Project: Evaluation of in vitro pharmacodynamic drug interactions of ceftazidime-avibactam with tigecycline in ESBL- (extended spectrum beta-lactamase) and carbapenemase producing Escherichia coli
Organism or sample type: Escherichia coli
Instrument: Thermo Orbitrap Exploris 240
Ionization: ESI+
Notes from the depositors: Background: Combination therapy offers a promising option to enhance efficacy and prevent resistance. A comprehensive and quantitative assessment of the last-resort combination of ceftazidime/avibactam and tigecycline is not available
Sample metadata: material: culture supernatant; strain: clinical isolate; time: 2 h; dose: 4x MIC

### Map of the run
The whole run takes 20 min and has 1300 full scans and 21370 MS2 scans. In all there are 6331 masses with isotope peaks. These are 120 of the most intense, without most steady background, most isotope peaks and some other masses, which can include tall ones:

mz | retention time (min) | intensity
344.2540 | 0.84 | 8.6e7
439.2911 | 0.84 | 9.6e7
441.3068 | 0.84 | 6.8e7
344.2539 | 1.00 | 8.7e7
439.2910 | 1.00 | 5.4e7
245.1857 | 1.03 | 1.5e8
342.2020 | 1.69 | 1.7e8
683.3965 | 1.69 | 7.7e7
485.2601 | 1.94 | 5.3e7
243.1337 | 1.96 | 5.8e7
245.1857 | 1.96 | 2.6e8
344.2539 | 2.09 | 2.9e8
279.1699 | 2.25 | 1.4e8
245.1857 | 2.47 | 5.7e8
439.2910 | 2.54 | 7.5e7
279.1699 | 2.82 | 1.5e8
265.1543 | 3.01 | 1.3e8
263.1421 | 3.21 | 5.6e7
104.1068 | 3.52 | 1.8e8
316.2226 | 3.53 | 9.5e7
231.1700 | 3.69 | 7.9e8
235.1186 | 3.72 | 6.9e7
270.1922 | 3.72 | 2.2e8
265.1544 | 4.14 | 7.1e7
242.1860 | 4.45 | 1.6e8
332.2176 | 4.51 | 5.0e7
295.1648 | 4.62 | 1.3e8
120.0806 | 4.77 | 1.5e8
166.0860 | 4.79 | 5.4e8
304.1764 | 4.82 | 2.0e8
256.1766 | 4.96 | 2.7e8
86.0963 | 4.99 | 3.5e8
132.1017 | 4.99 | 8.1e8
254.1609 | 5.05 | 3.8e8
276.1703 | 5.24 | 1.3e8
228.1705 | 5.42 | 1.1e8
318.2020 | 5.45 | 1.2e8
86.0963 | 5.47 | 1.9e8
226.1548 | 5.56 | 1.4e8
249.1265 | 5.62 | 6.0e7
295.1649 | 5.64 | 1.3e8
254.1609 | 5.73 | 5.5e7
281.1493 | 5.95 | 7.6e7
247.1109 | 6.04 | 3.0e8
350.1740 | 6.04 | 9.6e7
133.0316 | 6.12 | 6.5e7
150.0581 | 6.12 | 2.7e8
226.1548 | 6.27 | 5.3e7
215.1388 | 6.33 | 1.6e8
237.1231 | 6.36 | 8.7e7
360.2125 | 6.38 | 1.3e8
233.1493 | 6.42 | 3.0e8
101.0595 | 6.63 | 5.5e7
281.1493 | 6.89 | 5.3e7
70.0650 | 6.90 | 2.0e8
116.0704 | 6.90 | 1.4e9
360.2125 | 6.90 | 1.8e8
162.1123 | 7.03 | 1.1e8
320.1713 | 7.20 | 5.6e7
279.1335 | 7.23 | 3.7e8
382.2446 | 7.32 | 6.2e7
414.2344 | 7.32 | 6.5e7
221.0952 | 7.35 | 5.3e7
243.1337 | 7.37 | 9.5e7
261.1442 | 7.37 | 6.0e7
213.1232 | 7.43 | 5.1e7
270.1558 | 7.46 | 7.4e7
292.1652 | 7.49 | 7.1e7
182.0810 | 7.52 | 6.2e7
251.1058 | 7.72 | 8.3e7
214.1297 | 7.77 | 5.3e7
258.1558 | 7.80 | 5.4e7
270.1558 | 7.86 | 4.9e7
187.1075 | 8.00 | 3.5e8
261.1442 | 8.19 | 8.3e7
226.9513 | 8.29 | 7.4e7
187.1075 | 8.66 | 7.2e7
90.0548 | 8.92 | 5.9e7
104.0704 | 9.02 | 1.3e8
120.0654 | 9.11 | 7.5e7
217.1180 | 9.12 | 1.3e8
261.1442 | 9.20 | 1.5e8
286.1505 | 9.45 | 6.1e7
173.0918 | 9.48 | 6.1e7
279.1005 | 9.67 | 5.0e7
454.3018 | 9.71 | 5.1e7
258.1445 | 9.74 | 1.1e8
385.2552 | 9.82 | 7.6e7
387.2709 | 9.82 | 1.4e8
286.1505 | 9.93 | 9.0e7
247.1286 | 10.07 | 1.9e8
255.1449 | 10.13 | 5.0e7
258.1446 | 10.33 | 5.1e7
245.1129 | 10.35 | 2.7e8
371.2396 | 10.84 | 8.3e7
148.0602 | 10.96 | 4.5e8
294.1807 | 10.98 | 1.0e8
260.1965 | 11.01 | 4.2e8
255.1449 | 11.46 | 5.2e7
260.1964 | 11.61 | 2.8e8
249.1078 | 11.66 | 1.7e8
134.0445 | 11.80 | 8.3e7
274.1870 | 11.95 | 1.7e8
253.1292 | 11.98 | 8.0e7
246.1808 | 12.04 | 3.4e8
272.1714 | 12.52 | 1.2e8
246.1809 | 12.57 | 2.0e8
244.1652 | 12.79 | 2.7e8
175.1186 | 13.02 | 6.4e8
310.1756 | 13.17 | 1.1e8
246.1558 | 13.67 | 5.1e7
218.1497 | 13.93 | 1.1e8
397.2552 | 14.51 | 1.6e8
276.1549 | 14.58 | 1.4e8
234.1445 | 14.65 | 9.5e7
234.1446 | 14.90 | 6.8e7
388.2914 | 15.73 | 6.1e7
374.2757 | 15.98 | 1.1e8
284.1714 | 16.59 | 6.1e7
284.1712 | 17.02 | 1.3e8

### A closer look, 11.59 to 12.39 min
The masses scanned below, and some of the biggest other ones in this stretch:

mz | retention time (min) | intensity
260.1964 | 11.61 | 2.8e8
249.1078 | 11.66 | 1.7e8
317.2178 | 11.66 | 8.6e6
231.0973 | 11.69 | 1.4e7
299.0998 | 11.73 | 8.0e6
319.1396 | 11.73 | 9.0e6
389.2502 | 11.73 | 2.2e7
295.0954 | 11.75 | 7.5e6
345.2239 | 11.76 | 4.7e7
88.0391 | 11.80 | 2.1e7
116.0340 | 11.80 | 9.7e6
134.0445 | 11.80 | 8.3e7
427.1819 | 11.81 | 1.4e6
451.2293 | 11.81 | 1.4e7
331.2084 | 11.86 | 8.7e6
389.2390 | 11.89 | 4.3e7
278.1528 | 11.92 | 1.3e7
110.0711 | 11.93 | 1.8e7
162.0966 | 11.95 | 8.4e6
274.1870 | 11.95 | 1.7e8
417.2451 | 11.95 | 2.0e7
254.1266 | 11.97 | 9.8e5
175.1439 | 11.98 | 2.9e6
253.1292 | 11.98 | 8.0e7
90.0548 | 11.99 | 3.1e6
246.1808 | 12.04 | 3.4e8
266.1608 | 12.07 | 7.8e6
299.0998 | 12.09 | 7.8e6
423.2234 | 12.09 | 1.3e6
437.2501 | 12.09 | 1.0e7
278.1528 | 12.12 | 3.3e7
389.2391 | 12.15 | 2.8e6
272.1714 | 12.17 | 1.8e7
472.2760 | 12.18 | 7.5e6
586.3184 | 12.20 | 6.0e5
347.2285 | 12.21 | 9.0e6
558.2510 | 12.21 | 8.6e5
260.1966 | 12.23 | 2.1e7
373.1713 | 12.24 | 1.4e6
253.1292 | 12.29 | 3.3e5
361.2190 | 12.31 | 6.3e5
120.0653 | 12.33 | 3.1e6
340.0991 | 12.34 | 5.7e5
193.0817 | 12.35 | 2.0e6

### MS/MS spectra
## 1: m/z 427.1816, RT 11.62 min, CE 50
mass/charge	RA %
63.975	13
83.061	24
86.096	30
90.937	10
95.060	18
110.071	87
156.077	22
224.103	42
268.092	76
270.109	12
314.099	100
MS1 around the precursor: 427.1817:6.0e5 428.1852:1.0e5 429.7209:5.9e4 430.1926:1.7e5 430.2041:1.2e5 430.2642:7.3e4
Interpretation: Precursor loses C8H13NO5 to 224.103. Tentative formulas, best first: C18H27N4O8+, score 0.60. Top candidate: [M+H]+ of C18H26N4O8. Assuming C18H27N4O8+: assigned ions: 314.099 C12H16N3O7+, 270.109 C11H16N3O5+, 268.092 C11H14N3O5+, 224.103 C10H14N3O3+, 156.077 C6H10N3O2+, 110.071 C5H8N3+, 95.060 C5H7N2+, 86.096 C5H12N+, 83.061 C4H7N2+.

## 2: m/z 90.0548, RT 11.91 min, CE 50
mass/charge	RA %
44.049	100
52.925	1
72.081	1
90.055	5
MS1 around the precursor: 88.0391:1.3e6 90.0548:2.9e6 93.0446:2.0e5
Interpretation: Composition C3H8NO2+; not identified further. (p = 1.00).
Fragment ions:
- 90.055: precursor
- 44.049: C2H6N+
Candidates for C3H7NO2 [M+H]+, with the chance of each:
- Alanine, CC(N)C(=O)O (0.05)
- beta-Alanine, NCCC(=O)O (0.04)
- Sarcosine, CNCC(=O)O (0.04)
- not listed (0.87)

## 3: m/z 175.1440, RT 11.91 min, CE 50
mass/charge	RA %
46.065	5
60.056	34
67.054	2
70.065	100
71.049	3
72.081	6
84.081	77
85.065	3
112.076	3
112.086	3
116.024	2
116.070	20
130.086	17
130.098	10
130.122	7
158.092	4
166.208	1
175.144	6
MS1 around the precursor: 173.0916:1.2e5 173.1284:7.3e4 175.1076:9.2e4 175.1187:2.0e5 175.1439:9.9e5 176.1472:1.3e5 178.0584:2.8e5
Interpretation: Composition C8H19N2O2+; not identified further. (p = 1.00). Likely class: Carboxylic acids and derivatives.
Fragment ions:
- 175.144: precursor
- 130.122: C7H16NO+
- 130.086: C6H12NO2+
- 116.070: C5H10NO2+
- 84.081: C5H10N+
- 72.081: C4H10N+
- 70.065: C4H8N+
- 46.065: C2H8N+

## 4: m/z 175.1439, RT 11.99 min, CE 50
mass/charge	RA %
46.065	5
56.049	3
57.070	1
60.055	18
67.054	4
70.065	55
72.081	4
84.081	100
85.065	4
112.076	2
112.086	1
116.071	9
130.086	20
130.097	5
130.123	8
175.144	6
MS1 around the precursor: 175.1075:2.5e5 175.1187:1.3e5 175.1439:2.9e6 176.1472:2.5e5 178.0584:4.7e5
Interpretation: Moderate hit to N6,N6-Dimethyllysine, CN(C)CCCCC(N)C(=O)O; C8H18N2O2 as [M+H]+. The formula is firmer than the structure.
Fragment ions:
- 175.144: precursor
- 130.123: C7H16NO+
- 130.086: C6H12NO2+
- 85.065: C5H9O+
- 84.081: C5H10N+
- 67.054: C5H7+
- 57.070: C4H9+
- 56.049: C3H6N+
- 46.065: C2H8N+

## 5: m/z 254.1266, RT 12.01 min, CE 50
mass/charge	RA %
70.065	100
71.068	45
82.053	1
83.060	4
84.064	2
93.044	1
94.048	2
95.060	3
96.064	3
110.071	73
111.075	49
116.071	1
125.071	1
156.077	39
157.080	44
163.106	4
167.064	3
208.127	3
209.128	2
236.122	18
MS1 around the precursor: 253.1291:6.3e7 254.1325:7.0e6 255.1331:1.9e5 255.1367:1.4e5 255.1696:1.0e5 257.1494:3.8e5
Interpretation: Low-mass fragments fit 110.071 C5H8N3+, 70.065 C4H8N+. Commonly read as 110.071 (histidine immonium), 70.065 (proline immonium), though other structures fit. The spectrum may be mixed.

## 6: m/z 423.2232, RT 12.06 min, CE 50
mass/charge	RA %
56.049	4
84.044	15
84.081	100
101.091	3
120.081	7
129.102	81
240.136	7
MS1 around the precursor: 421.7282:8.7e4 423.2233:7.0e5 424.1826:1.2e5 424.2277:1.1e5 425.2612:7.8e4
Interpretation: Likely formula C20H30N4O6 ([M+H]+, ion C20H31N4O6+). (p = 1.00).
Fragment ions:
- 129.102: C6H13N2O+
- 120.081: C8H10N+
- 84.081: C5H10N+
- 84.044: C4H6NO+
Candidates for C20H30N4O6 [M+H]+, with the chance of each:
- Glu-Lys-Phe, NCCCCC(NC(=O)C(N)CCC(=O)O)C(=O)NC(Cc1ccccc1)C(=O)O (0.45)
- Lys-Glu-Phe, NCCCCC(N)C(=O)NC(CCC(=O)O)C(=O)NC(Cc1ccccc1)C(=O)O (0.04)
- not listed (0.51)

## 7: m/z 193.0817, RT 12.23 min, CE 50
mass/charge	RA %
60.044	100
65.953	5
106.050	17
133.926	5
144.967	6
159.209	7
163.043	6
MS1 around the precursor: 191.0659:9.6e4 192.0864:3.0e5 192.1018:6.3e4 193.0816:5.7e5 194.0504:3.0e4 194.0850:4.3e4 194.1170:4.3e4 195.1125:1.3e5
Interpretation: Composition C6H13N2O5+; not identified further. (p = 0.94).
Fragment ions:
- 106.050: C3H8NO3+
- 60.044: C2H6NO+
Candidates for C6H12N2O5 [M+H]+, with the chance of each:
- H-ser-ser-oh, NC(CO)C(=O)NC(CO)C(=O)O (0.42)
- not listed (0.58)

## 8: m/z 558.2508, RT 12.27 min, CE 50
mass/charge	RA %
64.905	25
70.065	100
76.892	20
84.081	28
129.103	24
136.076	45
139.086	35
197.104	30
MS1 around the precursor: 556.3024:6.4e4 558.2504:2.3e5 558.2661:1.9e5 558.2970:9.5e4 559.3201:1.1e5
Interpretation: Low-mass fragments fit 139.086 C7H11N2O+, 136.076 C8H10NO+, 129.103 C6H13N2O+, 84.081 C5H10N+, 70.065 C4H8N+. Commonly read as 136.076 (tyrosine immonium), 84.081 (lysine or pipecolate immonium), 70.065 (proline immonium), though other structures fit. The spectrum may be mixed.

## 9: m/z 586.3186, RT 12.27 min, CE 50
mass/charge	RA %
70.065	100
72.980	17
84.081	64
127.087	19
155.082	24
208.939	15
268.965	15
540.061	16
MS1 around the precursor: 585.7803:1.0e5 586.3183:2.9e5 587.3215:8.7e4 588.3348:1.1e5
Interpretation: Likely formula C25H43N7O9 ([M+H]+, ion C25H44N7O9+). This scan alone may not settle the call. (p = 0.71).
Fragment ions:
- 155.082: C7H11N2O2+
- 127.087: C6H11N2O+
- 84.081: C5H10N+
- 70.065: C4H8N+

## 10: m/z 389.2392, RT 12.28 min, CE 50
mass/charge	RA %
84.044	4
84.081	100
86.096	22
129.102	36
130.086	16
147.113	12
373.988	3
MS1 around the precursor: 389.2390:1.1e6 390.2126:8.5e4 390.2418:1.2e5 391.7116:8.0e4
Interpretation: Tentatively Lys-Ile-Glu, CCC(C)C(NC(=O)C(N)CCCCN)C(=O)NC(CCC(=O)O)C(=O)O or a related isomer (C17H32N4O6, [M+H]+). (p = 0.51). Likely class: Polypeptides.
Fragment ions:
- 147.113: C6H15N2O2+
- 130.086: C6H12NO2+
- 129.102: C6H13N2O+
- 86.096: C5H12N+
- 84.081: C5H10N+
- 84.044: C4H6NO+
Candidates for C17H32N4O6 [M+H]+, with the chance of each:
- Lys-Ile-Glu, CCC(C)C(NC(=O)C(N)CCCCN)C(=O)NC(CCC(=O)O)C(=O)O (0.30)
- Lys-Leu-Glu, CC(C)CC(NC(=O)C(N)CCCCN)C(=O)NC(CCC(=O)O)C(=O)O (0.11)
- not listed (0.59)

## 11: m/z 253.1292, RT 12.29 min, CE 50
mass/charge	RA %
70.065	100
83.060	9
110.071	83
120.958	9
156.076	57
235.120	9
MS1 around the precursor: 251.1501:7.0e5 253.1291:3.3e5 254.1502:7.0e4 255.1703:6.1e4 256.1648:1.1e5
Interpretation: [M+H]+ of C11H16N4O3; probably Pro-His, O=C(O)C(Cc1cnc[nH]1)NC(=O)C1CCCN1 or a near isomer. (p = 0.78). Likely class: Carboxylic acids and derivatives.
Fragment ions:
- 156.076: C6H10N3O2+
- 110.071: C5H8N3+
- 83.060: C4H7N2+
- 70.065: C4H8N+

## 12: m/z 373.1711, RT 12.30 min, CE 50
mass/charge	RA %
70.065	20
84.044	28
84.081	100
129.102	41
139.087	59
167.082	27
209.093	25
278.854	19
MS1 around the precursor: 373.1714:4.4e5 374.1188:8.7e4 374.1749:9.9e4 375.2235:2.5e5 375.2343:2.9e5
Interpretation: Tentative composition C15H25N4O7+. (p = 0.80).
Fragment ions:
- 167.082: C8H11N2O2+
- 139.087: C7H11N2O+
- 129.102: C6H13N2O+
- 84.081: C5H10N+
- 84.044: C4H6NO+
- 70.065: C4H8N+

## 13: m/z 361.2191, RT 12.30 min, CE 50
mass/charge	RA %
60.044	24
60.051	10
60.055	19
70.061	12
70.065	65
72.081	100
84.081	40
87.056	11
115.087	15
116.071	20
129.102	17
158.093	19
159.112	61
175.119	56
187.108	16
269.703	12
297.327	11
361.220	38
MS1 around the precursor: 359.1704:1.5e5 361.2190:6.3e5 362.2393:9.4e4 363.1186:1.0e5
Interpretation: Likely formula C14H28N6O5 ([M+H]+, ion C14H29N6O5+). (p = 0.96). Likely class: Polypeptides.
Fragment ions:
- 361.220: precursor
- 187.108: C8H15N2O3+
- 175.119: C6H15N4O2+
- 159.112: C7H15N2O2+
- 158.093: C6H12N3O2+
- 129.102: C6H13N2O+
- 116.071: C5H10NO2+
- 115.087: C5H11N2O+
- 87.056: C3H7N2O+
- 84.081: C5H10N+
- 72.081: C4H10N+
- 70.065: C4H8N+
- 60.044: C2H6NO+
Candidates for C14H28N6O5 [M+H]+, with the chance of each:
- Ser-Val-Arg, CC(C)C(NC(=O)C(N)CO)C(=O)NC(CCCN=C(N)N)C(=O)O (0.52)
- not listed (0.48)

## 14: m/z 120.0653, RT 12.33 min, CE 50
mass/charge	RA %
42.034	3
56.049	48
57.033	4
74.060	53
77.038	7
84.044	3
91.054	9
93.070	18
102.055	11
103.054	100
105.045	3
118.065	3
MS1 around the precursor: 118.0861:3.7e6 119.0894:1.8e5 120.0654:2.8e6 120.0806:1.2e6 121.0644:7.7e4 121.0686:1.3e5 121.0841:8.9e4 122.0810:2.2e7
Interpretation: Composition C4H10NO3+; not identified further.

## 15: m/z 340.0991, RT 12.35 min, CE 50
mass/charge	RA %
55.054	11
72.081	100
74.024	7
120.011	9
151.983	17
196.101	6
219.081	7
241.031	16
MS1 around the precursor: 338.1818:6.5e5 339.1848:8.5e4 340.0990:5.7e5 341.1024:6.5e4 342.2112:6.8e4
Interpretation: Likely formula C11H21N3O5S2 ([M+H]+, ion C11H22N3O5S2+). (p = 1.00). Likely class: Carboxylic acids and derivatives.
Fragment ions:
- 241.031: C6H13N2O4S2+
- 151.983: C3H6NO2S2+
- 120.011: C3H6NO2S+
- 74.024: C2H4NO2+
- 72.081: C4H10N+
- 55.054: C4H7+
Candidates for C11H21N3O5S2 [M+H]+, with the chance of each:
- CC(C)C(N)C(=O)NC(CSSCC(N)C(=O)O)C(=O)O (in silico) (0.20)
- not listed (0.80)

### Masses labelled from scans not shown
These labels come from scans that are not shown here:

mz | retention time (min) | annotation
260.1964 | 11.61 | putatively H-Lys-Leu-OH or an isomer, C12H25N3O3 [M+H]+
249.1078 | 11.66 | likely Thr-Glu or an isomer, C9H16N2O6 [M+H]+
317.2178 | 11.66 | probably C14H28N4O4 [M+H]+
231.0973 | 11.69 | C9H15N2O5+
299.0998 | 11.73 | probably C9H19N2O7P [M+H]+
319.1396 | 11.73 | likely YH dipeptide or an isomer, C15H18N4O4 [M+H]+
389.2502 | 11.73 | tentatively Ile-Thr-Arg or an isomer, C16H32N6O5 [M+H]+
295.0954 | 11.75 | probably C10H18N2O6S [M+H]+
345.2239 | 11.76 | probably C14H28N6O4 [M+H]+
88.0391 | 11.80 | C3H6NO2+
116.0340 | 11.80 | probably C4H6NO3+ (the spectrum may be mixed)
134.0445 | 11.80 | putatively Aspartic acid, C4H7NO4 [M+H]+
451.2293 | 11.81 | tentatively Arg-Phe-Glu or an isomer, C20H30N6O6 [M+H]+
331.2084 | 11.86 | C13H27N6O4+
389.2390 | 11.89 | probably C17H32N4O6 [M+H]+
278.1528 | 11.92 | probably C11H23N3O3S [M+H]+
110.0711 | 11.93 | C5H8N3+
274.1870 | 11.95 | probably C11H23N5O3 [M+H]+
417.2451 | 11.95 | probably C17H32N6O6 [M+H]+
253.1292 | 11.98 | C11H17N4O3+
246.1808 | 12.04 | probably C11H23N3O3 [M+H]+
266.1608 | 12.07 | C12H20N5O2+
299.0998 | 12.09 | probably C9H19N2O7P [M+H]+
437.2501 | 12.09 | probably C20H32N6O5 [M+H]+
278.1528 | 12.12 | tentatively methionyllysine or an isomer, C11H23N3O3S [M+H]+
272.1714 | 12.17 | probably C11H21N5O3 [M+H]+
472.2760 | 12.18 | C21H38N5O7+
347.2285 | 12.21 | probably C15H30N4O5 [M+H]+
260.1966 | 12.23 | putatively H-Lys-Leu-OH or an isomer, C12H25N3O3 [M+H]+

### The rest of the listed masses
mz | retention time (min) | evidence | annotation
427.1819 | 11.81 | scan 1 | no label
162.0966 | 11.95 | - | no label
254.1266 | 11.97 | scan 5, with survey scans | probably an isotope peak of 253.1292
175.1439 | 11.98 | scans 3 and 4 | tentatively N6,N6-Dimethyllysine or an isomer, C8H18N2O2 [M+H]+
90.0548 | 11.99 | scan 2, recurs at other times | C3H8NO2+ (perhaps background, or a peak's tail)
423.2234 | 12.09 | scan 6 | probably C20H30N4O6 [M+H]+
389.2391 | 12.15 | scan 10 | tentatively Lys-Ile-Glu or an isomer, C17H32N4O6 [M+H]+
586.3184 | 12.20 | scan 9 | probably C25H43N7O9 [M+H]+
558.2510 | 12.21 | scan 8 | no label
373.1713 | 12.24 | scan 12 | tentatively C15H25N4O7+
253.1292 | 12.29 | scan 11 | likely Pro-His or an isomer, C11H16N4O3 [M+H]+
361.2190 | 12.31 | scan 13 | probably C14H28N6O5 [M+H]+
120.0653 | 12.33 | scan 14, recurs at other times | probably C4H10NO3+ (perhaps background, or a peak's tail)
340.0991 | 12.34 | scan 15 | probably C11H21N3O5S2 [M+H]+
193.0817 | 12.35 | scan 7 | C6H13N2O5+